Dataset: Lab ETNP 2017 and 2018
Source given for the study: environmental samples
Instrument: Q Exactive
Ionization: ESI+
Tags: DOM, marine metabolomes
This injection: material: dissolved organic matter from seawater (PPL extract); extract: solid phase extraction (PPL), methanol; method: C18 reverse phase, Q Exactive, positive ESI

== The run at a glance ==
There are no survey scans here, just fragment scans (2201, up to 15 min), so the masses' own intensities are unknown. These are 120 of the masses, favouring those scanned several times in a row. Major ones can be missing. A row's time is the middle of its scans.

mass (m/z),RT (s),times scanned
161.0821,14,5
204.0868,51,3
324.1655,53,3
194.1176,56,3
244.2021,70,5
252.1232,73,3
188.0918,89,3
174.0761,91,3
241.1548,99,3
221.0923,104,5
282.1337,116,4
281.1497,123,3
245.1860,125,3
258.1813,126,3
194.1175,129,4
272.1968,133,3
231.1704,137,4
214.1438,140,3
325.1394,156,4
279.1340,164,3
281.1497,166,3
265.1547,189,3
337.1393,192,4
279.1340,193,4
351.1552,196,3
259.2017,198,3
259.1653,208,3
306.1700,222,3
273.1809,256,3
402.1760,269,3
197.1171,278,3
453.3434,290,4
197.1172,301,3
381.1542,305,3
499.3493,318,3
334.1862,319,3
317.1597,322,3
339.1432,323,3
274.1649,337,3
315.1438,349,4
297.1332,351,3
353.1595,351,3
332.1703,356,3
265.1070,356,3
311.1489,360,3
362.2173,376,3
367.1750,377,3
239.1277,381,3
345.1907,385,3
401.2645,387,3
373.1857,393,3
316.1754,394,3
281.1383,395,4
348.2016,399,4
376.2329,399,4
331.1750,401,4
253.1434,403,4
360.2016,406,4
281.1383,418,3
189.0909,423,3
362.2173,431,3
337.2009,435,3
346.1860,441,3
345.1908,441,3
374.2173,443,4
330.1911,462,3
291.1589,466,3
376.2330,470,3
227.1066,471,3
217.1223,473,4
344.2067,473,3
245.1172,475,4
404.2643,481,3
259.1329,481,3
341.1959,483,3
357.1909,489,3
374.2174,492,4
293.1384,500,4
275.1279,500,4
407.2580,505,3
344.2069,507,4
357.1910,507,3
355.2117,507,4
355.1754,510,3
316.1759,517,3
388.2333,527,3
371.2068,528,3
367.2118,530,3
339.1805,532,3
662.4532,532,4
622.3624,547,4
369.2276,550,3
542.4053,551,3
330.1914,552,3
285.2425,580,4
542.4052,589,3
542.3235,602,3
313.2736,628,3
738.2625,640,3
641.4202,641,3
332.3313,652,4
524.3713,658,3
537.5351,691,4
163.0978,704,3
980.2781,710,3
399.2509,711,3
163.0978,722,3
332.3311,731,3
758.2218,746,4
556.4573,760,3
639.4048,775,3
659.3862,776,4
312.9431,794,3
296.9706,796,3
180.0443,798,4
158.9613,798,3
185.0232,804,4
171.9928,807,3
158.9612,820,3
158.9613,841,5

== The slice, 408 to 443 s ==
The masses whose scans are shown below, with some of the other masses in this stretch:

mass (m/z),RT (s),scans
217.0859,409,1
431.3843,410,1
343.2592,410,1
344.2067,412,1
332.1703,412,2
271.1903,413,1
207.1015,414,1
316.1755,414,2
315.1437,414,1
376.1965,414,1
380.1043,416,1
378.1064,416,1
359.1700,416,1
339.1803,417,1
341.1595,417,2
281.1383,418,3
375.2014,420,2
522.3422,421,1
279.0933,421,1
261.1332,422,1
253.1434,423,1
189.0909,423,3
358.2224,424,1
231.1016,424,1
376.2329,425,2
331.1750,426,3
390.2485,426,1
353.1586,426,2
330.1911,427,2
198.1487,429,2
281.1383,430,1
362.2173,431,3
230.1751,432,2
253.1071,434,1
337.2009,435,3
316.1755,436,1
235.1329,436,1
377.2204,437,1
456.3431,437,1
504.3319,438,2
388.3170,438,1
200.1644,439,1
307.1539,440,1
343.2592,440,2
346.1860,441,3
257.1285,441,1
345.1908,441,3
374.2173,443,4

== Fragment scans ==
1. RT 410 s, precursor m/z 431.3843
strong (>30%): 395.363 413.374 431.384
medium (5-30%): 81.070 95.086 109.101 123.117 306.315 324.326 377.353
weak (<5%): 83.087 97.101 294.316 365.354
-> C24H51N2O4+; most likely C24H50N2O4 as [M+H]+. No structure assigned.
Fragment ions: 81.070 C6H9+ | 83.087 C6H11+ | 95.086 C7H11+ | 97.101 C7H13+ | 109.101 C8H13+ | 123.117 C9H15+ | 306.315 C21H40N+ | 324.326 C21H42NO+ loss of C3H9NO3 | 377.353 C24H45N2O+ loss of 3 H2O | 395.363 C24H47N2O2+ loss of 2 H2O | 413.374 C24H49N2O3+ loss of H2O | 431.384 C24H51N2O4+ (precursor)

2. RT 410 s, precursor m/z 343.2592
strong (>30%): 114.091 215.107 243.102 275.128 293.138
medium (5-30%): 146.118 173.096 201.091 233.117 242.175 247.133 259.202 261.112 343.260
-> Tentative composition C18H35N2O4+. Some main peaks are unassigned, so the spectrum may be mixed.

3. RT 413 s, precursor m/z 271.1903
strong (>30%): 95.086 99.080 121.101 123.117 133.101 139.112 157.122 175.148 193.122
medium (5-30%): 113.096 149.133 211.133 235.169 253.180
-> The ion is C15H27O4+.
Fragment ions: 95.086 C7H11+ loss of C8H16O4 | 99.080 C6H11O+ loss of C9H16O3 | 113.096 C7H13O+ loss of C8H14O3 | 121.101 C9H13+ loss of C6H14O4 | 123.117 C9H15+ loss of C6H12O4 | 133.101 C10H13+ | 139.112 C9H15O+ loss of C6H12O3 | 149.133 C11H17+ loss of C4H10O4 | 157.122 C9H17O2+ loss of C6H10O2 | 175.148 C13H19+ | 193.122 C12H17O2+ | 211.133 C12H19O3+ loss of C3H8O | 235.169 C15H23O2+ loss of 2 H2O | 253.180 C15H25O3+ loss of H2O

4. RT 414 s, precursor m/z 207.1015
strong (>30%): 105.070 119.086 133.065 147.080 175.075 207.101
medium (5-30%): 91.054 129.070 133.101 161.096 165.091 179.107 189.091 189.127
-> The ion is C12H15O3+.
Fragment ions: 91.054 C7H7+ loss of C5H8O3 | 105.070 C8H9+ loss of C4H6O3 | 119.086 C9H11+ loss of C3H4O3 | 129.070 C10H9+ loss of C2H6O3 | 133.065 C9H9O+ loss of C3H6O2 | 133.101 C10H13+ loss of C2H2O3 | 147.080 C10H11O+ loss of C2H4O2 | 161.096 C11H13O+ loss of CH2O2 | 165.091 C10H13O2+ loss of C2H2O | 175.075 C11H11O2+ loss of CH4O | 179.107 C11H15O2+ loss of CO | 189.091 C12H13O2+ loss of H2O | 207.101 C12H15O3+ (precursor)

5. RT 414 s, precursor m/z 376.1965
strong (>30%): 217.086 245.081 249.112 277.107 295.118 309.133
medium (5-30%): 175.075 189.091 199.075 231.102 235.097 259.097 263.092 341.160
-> C17H30NO8+; most likely C17H26O8 as [M+NH4]+. No structure assigned. Class: Carboxylic acids and derivatives.
Fragment ions: 175.075 C11H11O2+ | 189.091 C12H13O2+ | 199.075 C13H11O2+ | 231.102 C14H15O3+ | 245.081 C14H13O4+ | 249.112 C14H17O4+ | 259.097 C15H15O4+ | 263.092 C14H15O5+ | 277.107 C15H17O5+ | 295.118 C15H19O6+ | 309.133 C16H21O6+ | 341.160 C17H25O7+ loss of H2O + NH3

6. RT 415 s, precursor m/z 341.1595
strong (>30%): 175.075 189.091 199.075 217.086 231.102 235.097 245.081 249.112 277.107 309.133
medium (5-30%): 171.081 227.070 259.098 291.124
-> Comes out with scan 5, and the two masses fit one molecule, C17H26O8, as [M+NH4]+ there and [M+H-H2O]+ here. That would make the ion C17H25O7+.
Fragment ions: 171.081 C12H11O+ | 175.075 C11H11O2+ loss of C6H14O5 | 189.091 C12H13O2+ loss of C5H12O5 | 227.070 C14H11O3+ | 231.102 C14H15O3+ | 235.097 C13H15O4+ loss of C4H10O3 | 245.081 C14H13O4+ | 249.112 C14H17O4+ loss of C3H8O3 | 259.098 C15H15O4+ | 277.107 C15H17O5+ | 291.124 C16H19O5+ | 309.133 C16H21O6+ loss of CH4O

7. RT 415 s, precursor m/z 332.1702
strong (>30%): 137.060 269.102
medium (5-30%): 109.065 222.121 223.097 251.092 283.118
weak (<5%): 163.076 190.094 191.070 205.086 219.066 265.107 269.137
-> C15H26NO7+; most likely C15H22O7 as [M+NH4]+. No structure assigned.
Fragment ions: 109.065 C7H9O+ | 137.060 C8H9O2+ loss of C7H17NO5 | 219.066 C12H11O4+ | 223.097 C12H15O4+ | 251.092 C13H15O5+ | 269.102 C13H17O6+ | 283.118 C14H19O6+

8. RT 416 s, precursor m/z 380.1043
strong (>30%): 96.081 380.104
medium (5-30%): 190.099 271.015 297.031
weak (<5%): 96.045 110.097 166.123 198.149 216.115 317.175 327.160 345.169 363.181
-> Low-mass fragments fit 166.123 C10H16NO+, 96.081 C6H10N+. Ranked ion formulas (unconfirmed): C14H23ClN3O5S+ 0.10. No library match.

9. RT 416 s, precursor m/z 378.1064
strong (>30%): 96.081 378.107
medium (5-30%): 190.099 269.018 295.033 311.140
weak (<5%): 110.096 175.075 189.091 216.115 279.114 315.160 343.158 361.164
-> Low-mass fragments fit 96.081 C6H10N+. Ranked ion formulas (unconfirmed): C13H21N3O8P+ 0.15; C19H25BrNO2+ 0.10. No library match.

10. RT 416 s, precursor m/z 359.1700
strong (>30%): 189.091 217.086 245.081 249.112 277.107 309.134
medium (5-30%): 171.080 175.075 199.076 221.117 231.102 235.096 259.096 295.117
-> Appears at about the same time as scan 5, and together they fit one molecule, C17H26O8, as [M+NH4]+ there and [M+H]+ here. So this ion is probably C17H27O8+.
Fragment ions: 171.080 C12H11O+ | 175.075 C11H11O2+ | 189.091 C12H13O2+ | 221.117 C13H17O3+ loss of C4H10O5 | 231.102 C14H15O3+ | 245.081 C14H13O4+ | 249.112 C14H17O4+ | 259.096 C15H15O4+ | 277.107 C15H17O5+ | 295.117 C15H19O6+ | 309.134 C16H21O6+

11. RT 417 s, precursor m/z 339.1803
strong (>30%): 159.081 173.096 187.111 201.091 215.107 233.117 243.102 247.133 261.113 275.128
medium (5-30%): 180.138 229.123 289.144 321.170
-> C18H27O6+; most likely C18H26O6 as [M+H]+. No structure assigned.
Fragment ions: 159.081 C11H11O+ loss of C7H16O5 | 173.096 C12H13O+ loss of C6H14O5 | 187.111 C13H15O+ loss of C5H12O5 | 229.123 C15H17O2+ | 233.117 C14H17O3+ loss of C4H10O3 | 243.102 C15H15O3+ | 247.133 C15H19O3+ loss of C3H8O3 | 261.113 C15H17O4+ | 275.128 C16H19O4+ | 289.144 C17H21O4+ | 321.170 C18H25O5+ loss of H2O

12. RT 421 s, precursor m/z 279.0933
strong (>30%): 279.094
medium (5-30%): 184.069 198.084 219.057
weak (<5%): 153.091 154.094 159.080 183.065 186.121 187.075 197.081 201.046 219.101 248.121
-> The ion is C18H16OP+. A better scan would help confirm this.

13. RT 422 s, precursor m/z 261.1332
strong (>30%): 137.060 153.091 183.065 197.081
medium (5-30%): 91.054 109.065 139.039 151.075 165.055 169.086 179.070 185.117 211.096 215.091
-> C12H21O6+; most likely C12H20O6 as [M+H]+. No structure assigned.
Fragment ions: 91.054 C7H7+ | 109.065 C7H9O+ loss of C5H12O5 | 137.060 C8H9O2+ | 139.039 C7H7O3+ | 151.075 C9H11O2+ | 153.091 C9H13O2+ loss of C3H8O4 | 165.055 C9H9O3+ | 169.086 C9H13O3+ loss of C3H8O3 | 179.070 C10H11O3+ | 183.065 C9H11O4+ | 185.117 C10H17O3+ loss of C2H4O3 | 197.081 C10H13O4+ | 211.096 C11H15O4+ | 215.091 C10H15O5+ loss of C2H6O

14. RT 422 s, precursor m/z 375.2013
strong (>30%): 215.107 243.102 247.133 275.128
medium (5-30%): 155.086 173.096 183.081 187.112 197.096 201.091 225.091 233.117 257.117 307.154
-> C18H31O8+; most likely C18H30O8 as [M+H]+. No structure assigned.
Fragment ions: 155.086 C12H11+ | 173.096 C12H13O+ | 183.081 C13H11O+ | 187.112 C13H15O+ | 197.096 C14H13O+ | 201.091 C13H13O2+ | 243.102 C15H15O3+ | 247.133 C15H19O3+ | 257.117 C16H17O3+ | 275.128 C16H19O4+ | 307.154 C17H23O5+

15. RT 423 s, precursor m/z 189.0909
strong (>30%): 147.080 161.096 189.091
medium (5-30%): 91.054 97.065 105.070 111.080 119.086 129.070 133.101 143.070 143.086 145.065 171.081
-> The ion is C12H13O2+.
Fragment ions: 91.054 C7H7+ loss of C5H6O2 | 97.065 C6H9O+ loss of C6H4O | 105.070 C8H9+ loss of C4H4O2 | 119.086 C9H11+ loss of C3H2O2 | 129.070 C10H9+ loss of C2H4O2 | 133.101 C10H13+ loss of C2O2 | 143.086 C11H11+ loss of CH2O2 | 145.065 C10H9O+ loss of C2H4O | 147.080 C10H11O+ loss of C2H2O | 161.096 C11H13O+ loss of CO | 171.081 C12H11O+ loss of H2O | 189.091 C12H13O2+ (precursor)

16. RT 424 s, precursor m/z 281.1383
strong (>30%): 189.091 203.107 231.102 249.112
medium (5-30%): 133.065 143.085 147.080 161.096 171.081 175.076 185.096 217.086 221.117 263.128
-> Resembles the [M+H]+ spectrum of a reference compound (COC(=O)C1=CC(O)C23OOC1CC2(C)CCC3C(C)C, m/z 297.1697); the precursor differs by -CH4. Formula C15H20O5, [M+H]+. The link is tentative.
Fragment ions: 143.085 C11H11+ loss of C4H10O5 | 147.080 C10H11O+ loss of C5H10O4 | 161.096 C11H13O+ loss of C4H8O4 | 171.081 C12H11O+ | 185.096 C13H13O+ | 189.091 C12H13O2+ loss of C3H8O3 | 203.107 C13H15O2+ loss of C2H6O3 | 231.102 C14H15O3+ | 249.112 C14H17O4+ loss of CH4O | 263.128 C15H19O4+ loss of H2O

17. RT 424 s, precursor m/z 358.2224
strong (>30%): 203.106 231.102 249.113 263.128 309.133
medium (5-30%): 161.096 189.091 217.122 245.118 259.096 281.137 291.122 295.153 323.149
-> C18H32NO6+; most likely C18H28O6 as [M+NH4]+. No structure assigned.

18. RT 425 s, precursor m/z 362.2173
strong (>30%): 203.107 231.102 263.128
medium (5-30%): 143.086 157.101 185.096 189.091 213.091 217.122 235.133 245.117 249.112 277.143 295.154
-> C17H32NO7+; most likely C17H28O7 as [M+NH4]+. No structure assigned.
Fragment ions: 143.086 C11H11+ | 157.101 C12H13+ | 185.096 C13H13O+ | 189.091 C12H13O2+ | 217.122 C14H17O2+ | 231.102 C14H15O3+ | 235.133 C14H19O3+ | 245.117 C15H17O3+ | 249.112 C14H17O4+ | 263.128 C15H19O4+ | 277.143 C16H21O4+ | 295.154 C16H23O5+

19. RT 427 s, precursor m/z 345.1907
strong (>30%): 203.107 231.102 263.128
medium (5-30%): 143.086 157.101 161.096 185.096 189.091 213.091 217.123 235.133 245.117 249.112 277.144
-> C17H29O7+; most likely C17H28O7 as [M+H]+. No structure assigned.
Fragment ions: 143.086 C11H11+ | 157.101 C12H13+ | 161.096 C11H13O+ | 185.096 C13H13O+ | 189.091 C12H13O2+ | 213.091 C14H13O2+ | 217.123 C14H17O2+ | 231.102 C14H15O3+ | 235.133 C14H19O3+ | 245.117 C15H17O3+ | 249.112 C14H17O4+ | 263.128 C15H19O4+ | 277.144 C16H21O4+

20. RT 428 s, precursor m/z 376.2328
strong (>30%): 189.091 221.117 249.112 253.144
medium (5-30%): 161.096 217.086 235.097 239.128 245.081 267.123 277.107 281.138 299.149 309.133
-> Likely calcium adduct ion: CaC13H37N4O4Na+.

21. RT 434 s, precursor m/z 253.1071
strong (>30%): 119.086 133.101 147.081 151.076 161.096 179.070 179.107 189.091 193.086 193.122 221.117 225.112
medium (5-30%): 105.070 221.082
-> The ion is C13H17O5+.
Fragment ions: 105.070 C8H9+ loss of C5H8O5 | 119.086 C9H11+ loss of C4H6O5 | 133.101 C10H13+ loss of C3H4O5 | 147.081 C10H11O+ loss of C3H6O4 | 151.076 C9H11O2+ loss of C4H6O3 | 161.096 C11H13O+ loss of C2H4O4 | 179.070 C10H11O3+ loss of C3H6O2 | 179.107 C11H15O2+ loss of C2H2O3 | 189.091 C12H13O2+ loss of CH2O2 + H2O | 193.086 C11H13O3+ loss of C2H4O2 | 225.112 C12H17O4+ loss of CO

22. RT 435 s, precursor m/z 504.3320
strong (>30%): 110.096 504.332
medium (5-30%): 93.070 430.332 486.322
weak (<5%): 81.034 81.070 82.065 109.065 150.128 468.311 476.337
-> The ion is C29H46NO6+.
Fragment ions: 93.070 C7H9+ | 110.096 C7H12N+ | 430.332 C27H44NO3+ loss of C2H2O3 | 486.322 C29H44NO5+ loss of H2O | 504.332 C29H46NO6+ (precursor)

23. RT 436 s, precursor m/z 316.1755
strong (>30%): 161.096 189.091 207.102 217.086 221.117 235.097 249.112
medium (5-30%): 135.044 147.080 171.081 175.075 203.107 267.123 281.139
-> C15H26NO6+; most likely C15H22O6 as [M+NH4]+. No structure assigned.
Fragment ions: 135.044 C8H7O2+ | 147.080 C10H11O+ | 161.096 C11H13O+ | 171.081 C12H11O+ | 189.091 C12H13O2+ | 203.107 C13H15O2+ | 207.102 C12H15O3+ | 217.086 C13H13O3+ | 221.117 C13H17O3+ | 235.097 C13H15O4+ | 249.112 C14H17O4+ | 267.123 C14H19O5+ | 281.139 C15H21O5+ loss of H2O + NH3

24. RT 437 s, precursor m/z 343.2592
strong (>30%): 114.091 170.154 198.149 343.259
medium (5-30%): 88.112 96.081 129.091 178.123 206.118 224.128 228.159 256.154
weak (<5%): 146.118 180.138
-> The ion is C18H35N2O4+.
Fragment ions: 88.112 C5H14N+ | 96.081 C6H10N+ | 114.091 C6H12NO+ | 129.091 C7H13O2+ | 146.118 C7H16NO2+ loss of C11H19NO2 | 170.154 C10H20NO+ loss of C8H15NO3 | 178.123 C11H16NO+ | 180.138 C11H18NO+ loss of C7H17NO3 | 198.149 C11H20NO2+ loss of C7H15NO2 | 228.159 C12H22NO3+ loss of C6H13NO | 256.154 C13H22NO4+ loss of C5H13N | 343.259 C18H35N2O4+ (precursor)

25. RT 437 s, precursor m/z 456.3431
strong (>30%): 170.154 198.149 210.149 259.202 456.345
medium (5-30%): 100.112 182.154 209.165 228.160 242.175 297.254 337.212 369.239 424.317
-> C24H46N3O5+; most likely C24H45N3O5 as [M+H]+. No structure assigned.
Fragment ions: 100.112 C6H14N+ | 170.154 C10H20NO+ | 182.154 C11H20NO+ | 198.149 C11H20NO2+ | 209.165 C12H21N2O+ | 210.149 C12H20NO2+ | 228.160 C12H22NO3+ | 242.175 C13H24NO3+ | 259.202 C13H27N2O3+ loss of C11H19NO2 | 297.254 C17H33N2O2+ loss of C7H13NO3 | 369.239 C19H33N2O5+ loss of C5H13N | 424.317 C23H42N3O4+ loss of CH4O | 456.345 C24H46N3O5+ (precursor)

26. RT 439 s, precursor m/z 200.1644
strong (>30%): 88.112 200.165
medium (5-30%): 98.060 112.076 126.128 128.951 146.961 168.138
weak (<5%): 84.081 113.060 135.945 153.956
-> The ion is C11H22NO2+.
Fragment ions: 88.112 C5H14N+ loss of C6H8O2 | 98.060 C5H8NO+ loss of C6H14O | 112.076 C6H10NO+ loss of C5H12O | 126.128 C8H16N+ loss of C3H6O2 | 168.138 C10H18NO+ loss of CH4O | 200.165 C11H22NO2+ (precursor)

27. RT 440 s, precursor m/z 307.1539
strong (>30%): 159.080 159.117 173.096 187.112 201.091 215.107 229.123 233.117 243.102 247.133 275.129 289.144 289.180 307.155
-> The ion is C17H23O5+.
Fragment ions: 159.080 C11H11O+ loss of C6H12O4 | 159.117 C12H15+ loss of C5H8O5 | 173.096 C12H13O+ loss of C5H10O4 | 187.112 C13H15O+ loss of C4H8O4 | 201.091 C13H13O2+ loss of C4H10O3 | 215.107 C14H15O2+ loss of C3H8O3 | 229.123 C15H17O2+ loss of C2H6O3 | 233.117 C14H17O3+ loss of C3H6O2 | 243.102 C15H15O3+ | 247.133 C15H19O3+ loss of C2H4O2 | 275.129 C16H19O4+ loss of CH4O | 289.144 C17H21O4+ loss of H2O | 307.155 C17H23O5+ (precursor)

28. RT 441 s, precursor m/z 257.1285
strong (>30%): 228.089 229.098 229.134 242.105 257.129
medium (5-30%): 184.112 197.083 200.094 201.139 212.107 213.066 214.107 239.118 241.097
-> The ion is C15H17N2O2+.
Fragment ions: 184.112 C13H14N+ loss of C2H3NO2 | 197.083 C13H11NO+• | 200.094 C12H12N2O+• | 201.139 C13H17N2+ loss of C2O2 | 212.107 C14H14NO+ loss of CH3NO | 213.066 C12H9N2O2+ loss of C3H8 | 228.089 C13H12N2O2+• | 229.098 C13H13N2O2+ loss of C2H4 | 229.134 C14H17N2O+ loss of CO | 239.118 C15H15N2O+ loss of H2O | 241.097 C14H13N2O2+ loss of CH4 | 242.105 C14H14N2O2+• | 257.129 C15H17N2O2+ (precursor)

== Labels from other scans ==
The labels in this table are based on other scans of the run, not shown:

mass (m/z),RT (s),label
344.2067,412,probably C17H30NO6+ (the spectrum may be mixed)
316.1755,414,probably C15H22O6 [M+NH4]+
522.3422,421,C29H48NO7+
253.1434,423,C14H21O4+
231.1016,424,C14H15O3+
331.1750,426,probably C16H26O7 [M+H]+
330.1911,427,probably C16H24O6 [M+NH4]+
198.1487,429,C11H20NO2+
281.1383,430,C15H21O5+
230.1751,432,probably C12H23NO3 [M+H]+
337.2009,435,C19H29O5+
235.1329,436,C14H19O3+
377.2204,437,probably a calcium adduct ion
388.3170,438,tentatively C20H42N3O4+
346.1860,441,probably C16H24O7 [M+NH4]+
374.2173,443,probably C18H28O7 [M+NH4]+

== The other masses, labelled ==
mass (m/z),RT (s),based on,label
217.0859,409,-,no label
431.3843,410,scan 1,probably C24H50N2O4 [M+H]+
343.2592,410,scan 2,tentatively C18H35N2O4+ (the spectrum may be mixed)
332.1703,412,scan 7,probably C15H22O7 [M+NH4]+
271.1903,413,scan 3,C15H27O4+
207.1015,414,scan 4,C12H15O3+
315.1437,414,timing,probably [M+H]+ of the molecule that gives 332.1703 (C15H22O7)
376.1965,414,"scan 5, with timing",probably [M+NH4]+ of the molecule that gives 359.1700 (C17H26O8)
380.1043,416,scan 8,no label
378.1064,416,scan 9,no label
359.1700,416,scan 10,probably C17H26O8 [M+H]+
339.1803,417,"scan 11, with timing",probably [M+H-2H2O]+ of the molecule that gives 375.2014 (C18H30O8)
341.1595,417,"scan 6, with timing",probably [M+H-H2O]+ of the molecule that gives 359.1700 (C17H26O8)
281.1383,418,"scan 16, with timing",probably [M+H-H2O]+ of the molecule that gives 316.1755 (C15H22O6)
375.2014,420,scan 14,probably C18H30O8 [M+H]+
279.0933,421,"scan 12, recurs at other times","probably C18H16OP+ (perhaps background, or a peak's tail)"
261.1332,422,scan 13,probably C12H20O6 [M+H]+
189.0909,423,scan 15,C12H13O2+
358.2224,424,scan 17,probably C18H28O6 [M+NH4]+
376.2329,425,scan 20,probably a calcium adduct ion
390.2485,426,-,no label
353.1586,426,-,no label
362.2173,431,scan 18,probably C17H28O7 [M+NH4]+
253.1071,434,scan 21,C13H17O5+
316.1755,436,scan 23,probably C15H22O6 [M+NH4]+
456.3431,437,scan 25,probably C24H45N3O5 [M+H]+
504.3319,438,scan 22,C29H46NO6+
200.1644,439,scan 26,C11H22NO2+
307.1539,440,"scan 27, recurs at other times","C17H23O5+ (perhaps background, or a peak's tail)"
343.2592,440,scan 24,C18H35N2O4+
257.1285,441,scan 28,C15H17N2O2+
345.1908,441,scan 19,probably C17H28O7 [M+H]+

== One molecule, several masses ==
- At 412 s, 2 masses probably come from one molecule, C15H22O7: 332.1703 [M+NH4]+ and 315.1437 [M+H]+.
- At 414 s, 2 masses probably come from one molecule, C15H22O6: 316.1755 [M+NH4]+ and 281.1383 [M+H-H2O]+.
- At 416 s, 3 masses probably come from one molecule, C17H26O8: 359.1700 [M+H]+, 376.1965 [M+NH4]+ and 341.1595 [M+H-H2O]+.
- At 420 s, 2 masses probably come from one molecule, C18H30O8: 375.2014 [M+H]+ and 339.1803 [M+H-2H2O]+.